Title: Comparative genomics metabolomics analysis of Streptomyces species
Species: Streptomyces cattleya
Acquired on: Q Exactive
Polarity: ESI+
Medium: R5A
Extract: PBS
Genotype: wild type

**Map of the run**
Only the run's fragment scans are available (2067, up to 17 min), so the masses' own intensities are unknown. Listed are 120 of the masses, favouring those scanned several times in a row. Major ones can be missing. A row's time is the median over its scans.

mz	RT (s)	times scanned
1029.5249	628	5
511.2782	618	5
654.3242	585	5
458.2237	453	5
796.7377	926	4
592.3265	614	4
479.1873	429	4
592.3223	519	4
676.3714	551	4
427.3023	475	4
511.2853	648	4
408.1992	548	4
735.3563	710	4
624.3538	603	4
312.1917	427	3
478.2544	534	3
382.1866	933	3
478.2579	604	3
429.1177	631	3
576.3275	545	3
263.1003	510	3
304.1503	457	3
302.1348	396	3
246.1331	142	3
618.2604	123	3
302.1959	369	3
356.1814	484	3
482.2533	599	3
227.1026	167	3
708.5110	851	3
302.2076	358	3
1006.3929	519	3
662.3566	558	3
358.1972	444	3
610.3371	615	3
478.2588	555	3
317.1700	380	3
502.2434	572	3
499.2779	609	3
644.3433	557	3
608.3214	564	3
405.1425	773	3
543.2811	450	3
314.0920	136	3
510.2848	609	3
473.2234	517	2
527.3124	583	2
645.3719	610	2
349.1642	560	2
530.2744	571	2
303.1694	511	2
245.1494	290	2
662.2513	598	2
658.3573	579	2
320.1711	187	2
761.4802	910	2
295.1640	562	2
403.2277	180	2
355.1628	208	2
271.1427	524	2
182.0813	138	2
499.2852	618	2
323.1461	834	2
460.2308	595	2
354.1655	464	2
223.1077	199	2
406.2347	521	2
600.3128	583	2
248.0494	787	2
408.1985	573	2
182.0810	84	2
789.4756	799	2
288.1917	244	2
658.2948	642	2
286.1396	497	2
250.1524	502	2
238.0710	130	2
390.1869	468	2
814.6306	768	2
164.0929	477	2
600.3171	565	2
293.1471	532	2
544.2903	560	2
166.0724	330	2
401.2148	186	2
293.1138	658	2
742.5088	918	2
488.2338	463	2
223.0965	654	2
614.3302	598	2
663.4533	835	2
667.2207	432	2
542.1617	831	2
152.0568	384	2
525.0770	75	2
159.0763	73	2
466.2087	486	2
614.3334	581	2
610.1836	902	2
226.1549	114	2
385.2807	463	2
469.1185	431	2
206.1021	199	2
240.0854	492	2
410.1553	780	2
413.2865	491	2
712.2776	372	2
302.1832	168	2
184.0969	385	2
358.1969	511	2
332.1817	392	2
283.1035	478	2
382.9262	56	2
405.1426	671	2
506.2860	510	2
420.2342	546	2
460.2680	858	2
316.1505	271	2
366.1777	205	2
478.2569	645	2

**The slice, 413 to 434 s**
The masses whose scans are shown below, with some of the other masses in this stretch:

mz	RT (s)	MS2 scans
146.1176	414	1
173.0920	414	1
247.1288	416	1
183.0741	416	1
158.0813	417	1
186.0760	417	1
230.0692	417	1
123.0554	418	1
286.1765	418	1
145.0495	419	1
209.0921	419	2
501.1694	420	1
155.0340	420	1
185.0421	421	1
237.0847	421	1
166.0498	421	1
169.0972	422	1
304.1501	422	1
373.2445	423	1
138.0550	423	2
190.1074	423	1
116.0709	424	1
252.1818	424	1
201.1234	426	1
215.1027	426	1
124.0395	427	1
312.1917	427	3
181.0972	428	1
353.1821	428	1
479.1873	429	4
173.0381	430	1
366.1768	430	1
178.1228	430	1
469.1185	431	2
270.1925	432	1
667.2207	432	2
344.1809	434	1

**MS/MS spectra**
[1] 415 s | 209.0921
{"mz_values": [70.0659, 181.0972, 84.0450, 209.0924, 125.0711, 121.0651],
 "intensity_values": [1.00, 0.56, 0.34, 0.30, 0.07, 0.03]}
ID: The ion is C10H13N2O3+. Class: Carboxylic acids and derivatives.
Chance of each structure: 0.21 1,7-diazatricyclo[7.3.0.03,7]dodecane-2,6,8-trione, O=C1C2CCC(=O)N2C(=O)C2CCCN12 as [M+H]+; 0.10 Cyclo(Pro-Glu), O=C(O)CCC1NC(=O)C2CCCN2C1=O as [M+H-H2O]+; 0.06 PyroGlu-Pro, O=C1CCC(C(=O)N2CCCC2C(=O)O)N1 as [M+H-H2O]+; 0.63 not listed
Peak formulas, by exact mass: 70.0659 = C4H8N+; 84.0450 = C4H6NO+; 125.0711 = C6H9N2O+ (loss of C4H4O2); 181.0972 = C9H13N2O2+ (loss of CO); 209.0924 = C10H13N2O3+ (precursor)

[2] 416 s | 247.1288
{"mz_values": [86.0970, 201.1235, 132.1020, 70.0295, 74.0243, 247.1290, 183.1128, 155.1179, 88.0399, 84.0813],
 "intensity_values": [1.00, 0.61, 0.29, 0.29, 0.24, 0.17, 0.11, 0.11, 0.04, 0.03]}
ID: Likely formula C10H18N2O5 ([M+H]+, ion C10H19N2O5+).
Chance of each structure for C10H18N2O5 [M+H]+: 0.37 beta-Aspartylleucine, CC(C)CC(NC(=O)CC(N)C(=O)O)C(=O)O; 0.03 Asp-Ile, CCC(C)C(NC(=O)C(N)CC(=O)O)C(=O)O; 0.60 not listed
Peak formulas, by exact mass: 70.0295 = C3H4NO+; 74.0243 = C2H4NO2+; 86.0970 = C5H12N+; 132.1020 = C6H14NO2+; 155.1179 = C8H15N2O+ (loss of C2H4O4); 183.1128 = C9H15N2O2+ (loss of CH2O2 + H2O); 201.1235 = C9H17N2O3+ (loss of CH2O2); 247.1290 = C10H19N2O5+ (precursor)

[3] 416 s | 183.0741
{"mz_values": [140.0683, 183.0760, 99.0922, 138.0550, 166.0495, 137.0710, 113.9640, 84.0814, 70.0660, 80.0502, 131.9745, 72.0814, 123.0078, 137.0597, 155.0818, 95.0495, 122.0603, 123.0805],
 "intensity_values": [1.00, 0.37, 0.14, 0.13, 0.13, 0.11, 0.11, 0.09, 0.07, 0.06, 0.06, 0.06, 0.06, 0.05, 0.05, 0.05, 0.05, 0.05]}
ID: Ion formula probably C6H12N2NaO3+.
Peak formulas, by exact mass: 70.0660 = C4H8N+; 72.0814 = C4H10N+; 80.0502 = C5H6N+; 84.0814 = C5H10N+ (loss of CH2NNaO3); 95.0495 = C6H7O+; 99.0922 = C5H11N2+ (loss of CHNaO3); 140.0683 = C5H11NNaO2+ (loss of HNCO); 183.0760 = C6H12N2NaO3+ (precursor)

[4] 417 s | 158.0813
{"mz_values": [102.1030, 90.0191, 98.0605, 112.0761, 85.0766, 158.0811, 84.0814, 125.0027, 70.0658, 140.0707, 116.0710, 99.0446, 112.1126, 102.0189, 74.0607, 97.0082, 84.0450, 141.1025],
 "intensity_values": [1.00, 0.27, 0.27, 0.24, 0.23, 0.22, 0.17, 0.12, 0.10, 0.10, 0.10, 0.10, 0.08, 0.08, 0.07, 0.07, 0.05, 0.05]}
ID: The ion is C7H12NO3+. May be an in-source fragment.

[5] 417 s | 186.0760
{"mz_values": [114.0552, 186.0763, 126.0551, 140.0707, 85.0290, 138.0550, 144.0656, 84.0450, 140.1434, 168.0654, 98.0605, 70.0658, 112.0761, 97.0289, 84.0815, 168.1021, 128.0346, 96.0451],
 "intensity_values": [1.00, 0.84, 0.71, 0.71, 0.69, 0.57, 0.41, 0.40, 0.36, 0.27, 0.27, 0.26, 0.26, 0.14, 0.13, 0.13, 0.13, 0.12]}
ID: The ion is C8H12NO4+.
Peak formulas, by exact mass: 70.0658 = C4H8N+; 84.0450 = C4H6NO+; 84.0815 = C5H10N+; 85.0290 = C4H5O2+; 96.0451 = C5H6NO+ (loss of C3H6O3); 97.0289 = C5H5O2+ (loss of C3H7NO2); 98.0605 = C5H8NO+ (loss of C3H4O3); 112.0761 = C6H10NO+ (loss of C2H2O3); 114.0552 = C5H8NO2+ (loss of C3H4O2); 126.0551 = C6H8NO2+ (loss of C2H4O2); 128.0346 = C5H6NO3+ (loss of C3H6O); 138.0550 = C7H8NO2+ (loss of CH4O2); 140.0707 = C7H10NO2+ (loss of CH2O2); 144.0656 = C6H10NO3+ (loss of C2H2O); 168.0654 = C8H10NO3+ (loss of H2O); 186.0763 = C8H12NO4+ (precursor)

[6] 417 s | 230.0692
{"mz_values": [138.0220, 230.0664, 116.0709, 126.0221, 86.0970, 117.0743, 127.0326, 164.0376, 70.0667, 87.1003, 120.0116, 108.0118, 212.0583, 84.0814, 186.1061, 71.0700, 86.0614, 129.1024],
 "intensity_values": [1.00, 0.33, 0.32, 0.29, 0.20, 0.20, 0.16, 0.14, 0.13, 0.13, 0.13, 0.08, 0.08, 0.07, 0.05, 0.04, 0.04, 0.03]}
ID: Tentatively TES, O=S(=O)(O)CCNC(CO)(CO)CO (C6H15NO6S, [M+H]+). The call may need more than this one scan.
Chance of each structure for C6H15NO6S [M+H]+: 0.66 TES, O=S(=O)(O)CCNC(CO)(CO)CO; 0.34 not listed
Peak formulas, by exact mass: 84.0814 = C5H10N+; 86.0970 = C5H12N+; 108.0118 = C2H6NO2S+; 116.0709 = C5H10NO2+; 120.0116 = C3H6NO2S+; 126.0221 = C2H8NO3S+; 138.0220 = C3H8NO3S+ (loss of C3H8O3); 164.0376 = C5H10NO3S+; 212.0583 = C6H14NO5S+ (loss of H2O)

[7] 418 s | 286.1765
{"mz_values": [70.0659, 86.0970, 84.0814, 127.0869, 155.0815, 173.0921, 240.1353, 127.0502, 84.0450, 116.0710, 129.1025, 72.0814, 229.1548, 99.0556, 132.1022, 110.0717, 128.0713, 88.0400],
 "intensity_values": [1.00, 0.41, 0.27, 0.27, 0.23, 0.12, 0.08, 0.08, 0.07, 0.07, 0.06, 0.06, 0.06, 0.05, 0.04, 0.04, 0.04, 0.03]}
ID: Likely formula C13H23N3O4 ([M+H]+, ion C13H24N3O4+).
Chance of each structure for C13H23N3O4 [M+H]+: 0.15 Gly-Pro-Ile, CCC(C)C(NC(=O)C1CCCN1C(=O)CN)C(=O)O; 0.10 Gly-Pro-Leu, CC(C)CC(NC(=O)C1CCCN1C(=O)CN)C(=O)O; 0.75 not listed
Peak formulas, by exact mass: 70.0659 = C4H8N+; 72.0814 = C4H10N+; 84.0450 = C4H6NO+; 84.0814 = C5H10N+; 86.0970 = C5H12N+; 99.0556 = C4H7N2O+; 110.0717 = C5H8N3+; 116.0710 = C5H10NO2+; 127.0502 = C5H7N2O2+; 127.0869 = C6H11N2O+; 129.1025 = C6H13N2O+; 132.1022 = C6H14NO2+; 155.0815 = C7H11N2O2+; 173.0921 = C7H13N2O3+; 229.1548 = C11H21N2O3+ (loss of C2H3NO); 240.1353 = C11H18N3O3+ (loss of C2H6O)

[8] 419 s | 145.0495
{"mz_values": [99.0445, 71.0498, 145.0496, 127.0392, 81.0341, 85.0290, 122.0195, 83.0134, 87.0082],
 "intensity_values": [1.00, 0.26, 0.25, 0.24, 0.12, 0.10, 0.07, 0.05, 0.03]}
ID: The ion is C6H9O4+.
Peak formulas, by exact mass: 71.0498 = C4H7O+ (loss of C2H2O3); 81.0341 = C5H5O+ (loss of CH2O2 + H2O); 83.0134 = C4H3O2+ (loss of C2H6O2); 85.0290 = C4H5O2+ (loss of C2H4O2); 99.0445 = C5H7O2+ (loss of CH2O2); 127.0392 = C6H7O3+ (loss of H2O); 145.0496 = C6H9O4+ (precursor)

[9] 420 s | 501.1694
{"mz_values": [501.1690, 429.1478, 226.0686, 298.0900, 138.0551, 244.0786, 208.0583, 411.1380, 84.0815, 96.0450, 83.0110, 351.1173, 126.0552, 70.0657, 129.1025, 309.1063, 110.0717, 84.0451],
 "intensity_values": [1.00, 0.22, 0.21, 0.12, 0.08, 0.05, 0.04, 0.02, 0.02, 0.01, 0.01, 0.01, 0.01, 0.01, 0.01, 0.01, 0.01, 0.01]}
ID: Likely (NAG)(anNAM)-None, CC(=O)NC1C(OC2C3COC(O3)C(NC(C)=O)C2OC(C)C(=O)O)OC(CO)C(O)C1O (C19H30N2O12, [M+Na]+).
Chance of each structure for C19H30N2O12 [M+Na]+: 0.77 (NAG)(anNAM)-None, CC(=O)NC1C(OC2C3COC(O3)C(NC(C)=O)C2OC(C)C(=O)O)OC(CO)C(O)C1O; 0.23 not listed
Peak formulas, by exact mass: 70.0657 = C4H8N+; 83.0110 = C2H4NaO2+; 84.0815 = C5H10N+; 96.0450 = C5H6NO+; 126.0552 = C6H8NO2+; 129.1025 = C6H13N2O+; 138.0551 = C7H8NO2+; 208.0583 = C8H11NNaO4+; 226.0686 = C8H13NNaO5+; 298.0900 = C11H17NNaO7+; 351.1173 = C14H20N2NaO7+; 411.1380 = C16H24N2NaO9+ (loss of C3H6O3); 429.1478 = C16H26N2NaO10+ (loss of C3H4O2); 501.1690 = C19H30N2NaO12+ (precursor)

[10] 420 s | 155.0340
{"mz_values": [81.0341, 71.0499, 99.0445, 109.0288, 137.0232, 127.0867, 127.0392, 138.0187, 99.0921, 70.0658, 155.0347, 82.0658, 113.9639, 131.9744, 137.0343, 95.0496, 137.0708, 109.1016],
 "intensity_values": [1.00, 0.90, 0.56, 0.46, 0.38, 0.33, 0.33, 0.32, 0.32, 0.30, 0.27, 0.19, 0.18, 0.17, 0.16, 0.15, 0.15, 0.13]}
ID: Neutral losses: H2O to 137.0232, CO to 127.0392, CH2O2 to 109.0288, C2H2O3 to 81.0341. Low-mass fragments fit 137.0232 C7H5O3+, 127.0392 C6H7O3+, 109.0288 C6H5O2+, 99.0445 C5H7O2+, 95.0496 C6H7O+, 81.0341 C5H5O+, 71.0499 C4H7O+. No confident formula. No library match.

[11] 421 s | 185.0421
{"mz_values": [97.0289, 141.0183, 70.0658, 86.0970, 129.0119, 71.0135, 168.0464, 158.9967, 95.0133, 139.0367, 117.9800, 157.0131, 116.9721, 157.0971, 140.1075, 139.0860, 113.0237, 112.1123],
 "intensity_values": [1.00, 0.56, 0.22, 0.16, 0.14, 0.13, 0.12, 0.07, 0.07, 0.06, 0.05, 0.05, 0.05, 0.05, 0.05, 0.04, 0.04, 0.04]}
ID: Low-mass fragments fit 71.0135 C3H3O2+. No confident formula. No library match.

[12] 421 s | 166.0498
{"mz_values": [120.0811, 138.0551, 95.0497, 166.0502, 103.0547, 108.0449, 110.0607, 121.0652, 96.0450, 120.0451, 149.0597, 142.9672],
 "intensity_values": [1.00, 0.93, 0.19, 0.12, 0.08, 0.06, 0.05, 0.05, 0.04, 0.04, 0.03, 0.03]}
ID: The ion is C8H8NO3+. This scan alone may not settle the call.
Chance of each structure for C8H7NO3 [M+H]+: 0.19 2-(1-methyl-6-oxo-3-pyridinyl)-2-oxoacetaldehyde, Cn1cc(C(=O)C=O)ccc1=O; 0.04 5-Pyridoxolactone, Cc1ncc2c(c1O)COC2=O; 0.77 not listed
Peak formulas, by exact mass: 95.0497 = C6H7O+ (loss of C2HNO2); 108.0449 = C6H6NO+ (loss of C2H2O2); 110.0607 = C6H8NO+ (loss of C2O2); 138.0551 = C7H8NO2+ (loss of CO); 166.0502 = C8H8NO3+ (precursor)

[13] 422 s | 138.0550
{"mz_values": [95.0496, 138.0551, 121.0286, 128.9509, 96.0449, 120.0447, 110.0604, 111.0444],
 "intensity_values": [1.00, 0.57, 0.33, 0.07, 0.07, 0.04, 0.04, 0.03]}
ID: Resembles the [M+H]+ spectrum of 3-hydroxybenzoic acid (O=C(O)c1cccc(O)c1, m/z 139.0390); the precursor differs by +HN -O. That gives C7H7NO2 ([M+H]+). Treat the relationship as a lead only.
Peak formulas, by exact mass: 95.0496 = C6H7O+ (loss of HNCO); 110.0604 = C6H8NO+ (loss of CO); 111.0444 = C6H7O2+ (loss of HCN); 120.0447 = C7H6NO+ (loss of H2O); 121.0286 = C7H5O2+ (loss of NH3); 138.0551 = C7H8NO2+ (precursor)

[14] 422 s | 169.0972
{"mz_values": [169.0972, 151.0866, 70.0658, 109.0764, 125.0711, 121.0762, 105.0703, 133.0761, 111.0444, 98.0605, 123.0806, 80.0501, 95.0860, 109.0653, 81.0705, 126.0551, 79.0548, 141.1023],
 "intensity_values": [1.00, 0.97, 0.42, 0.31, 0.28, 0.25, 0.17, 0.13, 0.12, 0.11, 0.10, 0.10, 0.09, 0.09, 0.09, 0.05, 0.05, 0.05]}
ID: The ion is C8H13N2O2+.
Peak formulas, by exact mass: 70.0658 = C4H8N+ (loss of C4H5NO2); 79.0548 = C6H7+ (loss of C2H6N2O2); 80.0501 = C5H6N+ (loss of C3H7NO2); 81.0705 = C6H9+ (loss of C2H4N2O2); 95.0860 = C7H11+ (loss of CH2N2O2); 98.0605 = C5H8NO+ (loss of C3H5NO); 109.0653 = C7H9O+ (loss of CH4N2O); 109.0764 = C6H9N2+ (loss of C2H4O2); 111.0444 = C6H7O2+ (loss of C2H6N2); 121.0762 = C7H9N2+ (loss of CH4O2); 125.0711 = C6H9N2O+ (loss of C2H4O); 126.0551 = C6H8NO2+ (loss of C2H5N); 133.0761 = C8H9N2+ (loss of 2 H2O); 141.1023 = C7H13N2O+ (loss of CO); 151.0866 = C8H11N2O+ (loss of H2O); 169.0972 = C8H13N2O2+ (precursor)

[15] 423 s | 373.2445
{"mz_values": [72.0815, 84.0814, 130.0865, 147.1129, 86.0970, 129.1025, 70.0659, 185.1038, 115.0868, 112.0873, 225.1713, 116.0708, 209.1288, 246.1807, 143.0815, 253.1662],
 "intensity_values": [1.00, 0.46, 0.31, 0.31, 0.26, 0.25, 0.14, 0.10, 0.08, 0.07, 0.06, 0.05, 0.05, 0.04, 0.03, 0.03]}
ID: Low-mass fragments fit 147.1129 C6H15N2O2+, 130.0865 C6H12NO2+, 129.1025 C6H13N2O+, 116.0708 C5H10NO2+, 115.0868 C5H11N2O+, 112.0873 C5H10N3+, 86.0970 C5H12N+, 84.0814 C5H10N+. Possible markers: 86.0970 (leucine or isoleucine immonium), 84.0814 (lysine or pipecolate immonium). No confident formula. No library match.

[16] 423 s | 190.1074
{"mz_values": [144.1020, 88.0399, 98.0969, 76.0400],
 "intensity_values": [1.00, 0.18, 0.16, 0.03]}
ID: The ion is C8H16NO4+.
Peak formulas, by exact mass: 88.0399 = C3H6NO2+; 98.0969 = C6H12N+ (loss of C2H4O4); 144.1020 = C7H14NO2+ (loss of CH2O2)

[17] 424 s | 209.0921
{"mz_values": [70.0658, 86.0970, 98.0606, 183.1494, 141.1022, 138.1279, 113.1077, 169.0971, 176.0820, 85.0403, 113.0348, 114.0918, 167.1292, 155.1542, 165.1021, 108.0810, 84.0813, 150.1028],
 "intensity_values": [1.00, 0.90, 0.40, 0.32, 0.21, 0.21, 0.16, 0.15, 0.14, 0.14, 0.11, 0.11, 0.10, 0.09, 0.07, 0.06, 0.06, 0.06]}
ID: Ion formula probably C10H13N2O3+.
Chance of each structure: 0.33 1,7-diazatricyclo[7.3.0.03,7]dodecane-2,6,8-trione, O=C1C2CCC(=O)N2C(=O)C2CCCN12 as [M+H]+; 0.07 Cyclo(Pro-Glu), O=C(O)CCC1NC(=O)C2CCCN2C1=O as [M+H-H2O]+; 0.60 not listed
Peak formulas, by exact mass: 70.0658 = C4H8N+; 84.0813 = C5H10N+; 85.0403 = C3H5N2O+; 98.0606 = C5H8NO+; 108.0810 = C7H10N+; 113.0348 = C4H5N2O2+ (loss of C6H8O); 165.1021 = C9H13N2O+ (loss of CO2)

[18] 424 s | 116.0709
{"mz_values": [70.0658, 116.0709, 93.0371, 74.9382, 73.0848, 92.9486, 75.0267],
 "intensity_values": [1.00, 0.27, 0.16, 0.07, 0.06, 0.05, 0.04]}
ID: The ion is C5H10NO2+. May be an in-source fragment.
Peak formulas, by exact mass: 70.0658 = C4H8N+ (loss of CH2O2); 116.0709 = C5H10NO2+ (precursor)

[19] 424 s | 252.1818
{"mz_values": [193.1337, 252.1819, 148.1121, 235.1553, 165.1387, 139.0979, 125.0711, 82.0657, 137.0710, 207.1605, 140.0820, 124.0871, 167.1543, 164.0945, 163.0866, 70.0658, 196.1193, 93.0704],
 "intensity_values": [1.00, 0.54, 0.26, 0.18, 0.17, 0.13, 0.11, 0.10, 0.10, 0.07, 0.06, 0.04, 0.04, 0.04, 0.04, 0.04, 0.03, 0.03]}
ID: Ion formula probably C12H22N5O+.
Peak formulas, by exact mass: 82.0657 = C5H8N+; 124.0871 = C6H10N3+; 125.0711 = C6H9N2O+; 137.0710 = C7H9N2O+; 139.0979 = C6H11N4+; 140.0820 = C6H10N3O+; 148.1121 = C10H14N+; 165.1387 = C10H17N2+ (loss of C2H5N3O); 167.1543 = C10H19N2+ (loss of C2H3N3O); 193.1337 = C11H17N2O+ (loss of CH5N3); 207.1605 = C11H19N4+ (loss of CH3NO); 235.1553 = C12H19N4O+ (loss of NH3); 252.1819 = C12H22N5O+ (precursor)

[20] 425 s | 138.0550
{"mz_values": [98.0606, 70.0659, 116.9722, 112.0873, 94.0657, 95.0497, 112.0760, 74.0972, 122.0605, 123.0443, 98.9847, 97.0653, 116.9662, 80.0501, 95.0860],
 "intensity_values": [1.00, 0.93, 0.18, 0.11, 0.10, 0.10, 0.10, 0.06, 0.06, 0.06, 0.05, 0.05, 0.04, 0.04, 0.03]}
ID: The ion is C7H8NO2+. May be an in-source fragment.
Peak formulas, by exact mass: 94.0657 = C6H8N+ (loss of CO2); 95.0497 = C6H7O+ (loss of HNCO)

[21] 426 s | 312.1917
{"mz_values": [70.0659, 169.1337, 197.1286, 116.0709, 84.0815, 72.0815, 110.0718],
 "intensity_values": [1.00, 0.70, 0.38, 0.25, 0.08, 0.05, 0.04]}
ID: Tentatively Pro-Val-Pro, CC(C)C(NC(=O)C1CCCN1)C(=O)N1CCCC1C(=O)O or a related isomer (C15H25N3O4, [M+H]+).
Peak formulas, by exact mass: 70.0659 = C4H8N+; 72.0815 = C4H10N+; 84.0815 = C5H10N+; 110.0718 = C5H8N3+; 116.0709 = C5H10NO2+; 169.1337 = C9H17N2O+; 197.1286 = C10H17N2O2+

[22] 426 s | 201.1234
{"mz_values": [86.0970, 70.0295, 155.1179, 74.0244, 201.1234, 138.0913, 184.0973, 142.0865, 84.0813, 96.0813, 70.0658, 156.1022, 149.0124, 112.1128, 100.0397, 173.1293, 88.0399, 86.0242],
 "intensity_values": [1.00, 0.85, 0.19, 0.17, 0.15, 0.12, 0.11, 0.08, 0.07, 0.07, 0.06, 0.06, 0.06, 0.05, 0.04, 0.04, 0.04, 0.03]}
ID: Likely formula C9H16N2O3 ([M+H]+, ion C9H17N2O3+).
Peak formulas, by exact mass: 70.0295 = C3H4NO+; 70.0658 = C4H8N+; 74.0244 = C2H4NO2+; 84.0813 = C5H10N+; 86.0970 = C5H12N+; 96.0813 = C6H10N+; 100.0397 = C4H6NO2+; 112.1128 = C7H14N+ (loss of C2H3NO3); 138.0913 = C8H12NO+ (loss of CH5NO2); 142.0865 = C7H12NO2+ (loss of C2H5NO); 155.1179 = C8H15N2O+ (loss of CH2O2); 156.1022 = C8H14NO2+ (loss of CH3NO); 184.0973 = C9H14NO3+ (loss of NH3); 201.1234 = C9H17N2O3+ (precursor)

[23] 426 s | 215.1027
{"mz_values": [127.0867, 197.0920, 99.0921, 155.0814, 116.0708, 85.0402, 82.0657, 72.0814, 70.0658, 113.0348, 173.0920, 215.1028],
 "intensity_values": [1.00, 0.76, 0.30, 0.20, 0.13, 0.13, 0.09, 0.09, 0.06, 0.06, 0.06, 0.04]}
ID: Likely formula C9H14N2O4 ([M+H]+, ion C9H15N2O4+).
Chance of each structure for C9H14N2O4 [M+H]+: 0.10 Cairomycin A, CC(C)C1NC(=O)C(CC(=O)O)NC1=O; 0.90 not listed
Peak formulas, by exact mass: 70.0658 = C4H8N+; 72.0814 = C4H10N+; 82.0657 = C5H8N+; 85.0402 = C3H5N2O+; 99.0921 = C5H11N2+; 113.0348 = C4H5N2O2+; 116.0708 = C5H10NO2+ (loss of C4H5NO2); 127.0867 = C6H11N2O+ (loss of C3H4O3); 155.0814 = C7H11N2O2+ (loss of C2H4O2); 173.0920 = C7H13N2O3+ (loss of C2H2O); 197.0920 = C9H13N2O3+ (loss of H2O); 215.1028 = C9H15N2O4+ (precursor)

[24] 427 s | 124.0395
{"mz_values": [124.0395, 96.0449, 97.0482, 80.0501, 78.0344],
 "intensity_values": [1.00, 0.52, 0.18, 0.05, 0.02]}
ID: Likely formula C6H5NO2 ([M+H]+, ion C6H6NO2+).
Chance of each structure for C6H5NO2 [M+H]+: 0.06 5-iminocyclohex-3-ene-1,2-dione, N=C1C=CC(=O)C(=O)C1; 0.06 6-iminocyclohex-3-ene-1,2-dione, N=C1CC=CC(=O)C1=O; 0.88 not listed
Peak formulas, by exact mass: 80.0501 = C5H6N+ (loss of CO2); 96.0449 = C5H6NO+ (loss of CO); 124.0395 = C6H6NO2+ (precursor)

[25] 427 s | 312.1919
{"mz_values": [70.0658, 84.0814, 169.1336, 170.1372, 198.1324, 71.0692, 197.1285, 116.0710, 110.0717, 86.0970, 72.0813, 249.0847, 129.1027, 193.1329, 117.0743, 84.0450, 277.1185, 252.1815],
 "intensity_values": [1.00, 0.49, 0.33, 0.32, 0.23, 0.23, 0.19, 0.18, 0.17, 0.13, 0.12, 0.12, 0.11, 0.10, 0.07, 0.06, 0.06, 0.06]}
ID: Likely formula C15H25N3O4 ([M+H]+, ion C15H26N3O4+).
Peak formulas, by exact mass: 70.0658 = C4H8N+; 72.0813 = C4H10N+; 84.0450 = C4H6NO+; 84.0814 = C5H10N+; 86.0970 = C5H12N+; 110.0717 = C5H8N3+; 116.0710 = C5H10NO2+; 129.1027 = C6H13N2O+; 169.1336 = C9H17N2O+; 197.1285 = C10H17N2O2+

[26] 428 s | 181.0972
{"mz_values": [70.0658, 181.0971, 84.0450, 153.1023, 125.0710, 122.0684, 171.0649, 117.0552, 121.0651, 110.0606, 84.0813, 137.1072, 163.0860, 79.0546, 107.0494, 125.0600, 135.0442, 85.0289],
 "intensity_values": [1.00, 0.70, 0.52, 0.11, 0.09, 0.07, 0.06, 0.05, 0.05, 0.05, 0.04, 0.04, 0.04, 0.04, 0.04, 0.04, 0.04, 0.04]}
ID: The ion is C9H13N2O2+.
Peak formulas, by exact mass: 70.0658 = C4H8N+; 79.0546 = C6H7+; 84.0450 = C4H6NO+ (loss of C5H7NO); 84.0813 = C5H10N+ (loss of C4H3NO2); 110.0606 = C6H8NO+ (loss of C3H5NO); 121.0651 = C8H9O+ (loss of CH4N2O); 125.0710 = C6H9N2O+ (loss of C3H4O); 137.1072 = C8H13N2+ (loss of CO2); 153.1023 = C8H13N2O+ (loss of CO); 163.0860 = C9H11N2O+ (loss of H2O); 181.0971 = C9H13N2O2+ (precursor)

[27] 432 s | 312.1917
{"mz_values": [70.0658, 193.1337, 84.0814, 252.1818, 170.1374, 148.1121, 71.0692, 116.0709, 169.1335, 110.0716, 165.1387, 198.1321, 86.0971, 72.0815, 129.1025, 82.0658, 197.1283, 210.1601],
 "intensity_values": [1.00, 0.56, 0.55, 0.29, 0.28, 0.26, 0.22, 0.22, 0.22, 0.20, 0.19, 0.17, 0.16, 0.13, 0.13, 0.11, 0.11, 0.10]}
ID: Ion formula probably C15H26N3O4+.
Chance of each structure for C15H25N3O4 [M+H]+: 0.20 Val-pro-pro, CC(C)C(N)C(=O)N1CCCC1C(=O)N1CCCC1C(=O)O; 0.18 Pro-Val-Pro, CC(C)C(NC(=O)C1CCCN1)C(=O)N1CCCC1C(=O)O; 0.62 not listed
Peak formulas, by exact mass: 70.0658 = C4H8N+; 72.0815 = C4H10N+; 82.0658 = C5H8N+; 84.0814 = C5H10N+; 86.0971 = C5H12N+; 110.0716 = C5H8N3+; 116.0709 = C5H10NO2+; 129.1025 = C6H13N2O+; 148.1121 = C10H14N+; 165.1387 = C10H17N2+; 169.1335 = C9H17N2O+; 193.1337 = C11H17N2O+; 197.1283 = C10H17N2O2+; 210.1601 = C11H20N3O+

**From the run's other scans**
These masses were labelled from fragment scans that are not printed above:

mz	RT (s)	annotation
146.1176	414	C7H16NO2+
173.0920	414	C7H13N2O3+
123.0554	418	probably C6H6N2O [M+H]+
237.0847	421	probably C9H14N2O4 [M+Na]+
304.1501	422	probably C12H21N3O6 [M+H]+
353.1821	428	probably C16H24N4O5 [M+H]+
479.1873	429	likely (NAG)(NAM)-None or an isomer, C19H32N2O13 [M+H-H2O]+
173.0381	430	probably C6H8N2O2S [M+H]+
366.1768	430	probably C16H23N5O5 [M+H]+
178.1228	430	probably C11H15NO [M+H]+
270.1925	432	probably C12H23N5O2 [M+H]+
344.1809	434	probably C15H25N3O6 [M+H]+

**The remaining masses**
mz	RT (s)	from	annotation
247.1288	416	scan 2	probably C10H18N2O5 [M+H]+
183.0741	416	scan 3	tentatively C6H12N2NaO3+
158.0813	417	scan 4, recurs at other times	probably C7H12NO3+ (perhaps background, or a peak's tail)
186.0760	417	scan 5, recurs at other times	C8H12NO4+ (perhaps background, or a peak's tail)
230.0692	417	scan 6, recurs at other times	tentatively TES, C6H15NO6S [M+H]+, usually a lab contaminant (perhaps background, or a peak's tail)
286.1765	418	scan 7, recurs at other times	probably C13H23N3O4 [M+H]+ (perhaps background, or a peak's tail)
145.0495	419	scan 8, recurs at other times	C6H9O4+ (perhaps background, or a peak's tail)
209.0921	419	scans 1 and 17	C10H13N2O3+
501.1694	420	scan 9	likely (NAG)(anNAM)-None, C19H30N2O12 [M+Na]+
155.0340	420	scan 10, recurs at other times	unlabelled (perhaps background, or a peak's tail)
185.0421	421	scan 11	unlabelled
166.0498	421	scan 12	probably C8H8NO3+
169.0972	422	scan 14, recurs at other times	C8H13N2O2+ (perhaps background, or a peak's tail)
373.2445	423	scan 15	unlabelled
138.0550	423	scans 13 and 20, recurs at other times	probably C7H7NO2 [M+H]+ (perhaps background, or a peak's tail)
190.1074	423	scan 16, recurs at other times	C8H16NO4+ (perhaps background, or a peak's tail)
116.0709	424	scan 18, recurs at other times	C5H10NO2+ (perhaps background, or a peak's tail)
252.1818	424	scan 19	tentatively C12H22N5O+
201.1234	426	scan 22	probably C9H16N2O3 [M+H]+
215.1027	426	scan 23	probably C9H14N2O4 [M+H]+
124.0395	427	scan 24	probably C6H5NO2 [M+H]+
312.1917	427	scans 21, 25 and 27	tentatively Pro-Val-Pro or an isomer, C15H25N3O4 [M+H]+
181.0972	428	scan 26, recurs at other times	C9H13N2O2+ (perhaps background, or a peak's tail)
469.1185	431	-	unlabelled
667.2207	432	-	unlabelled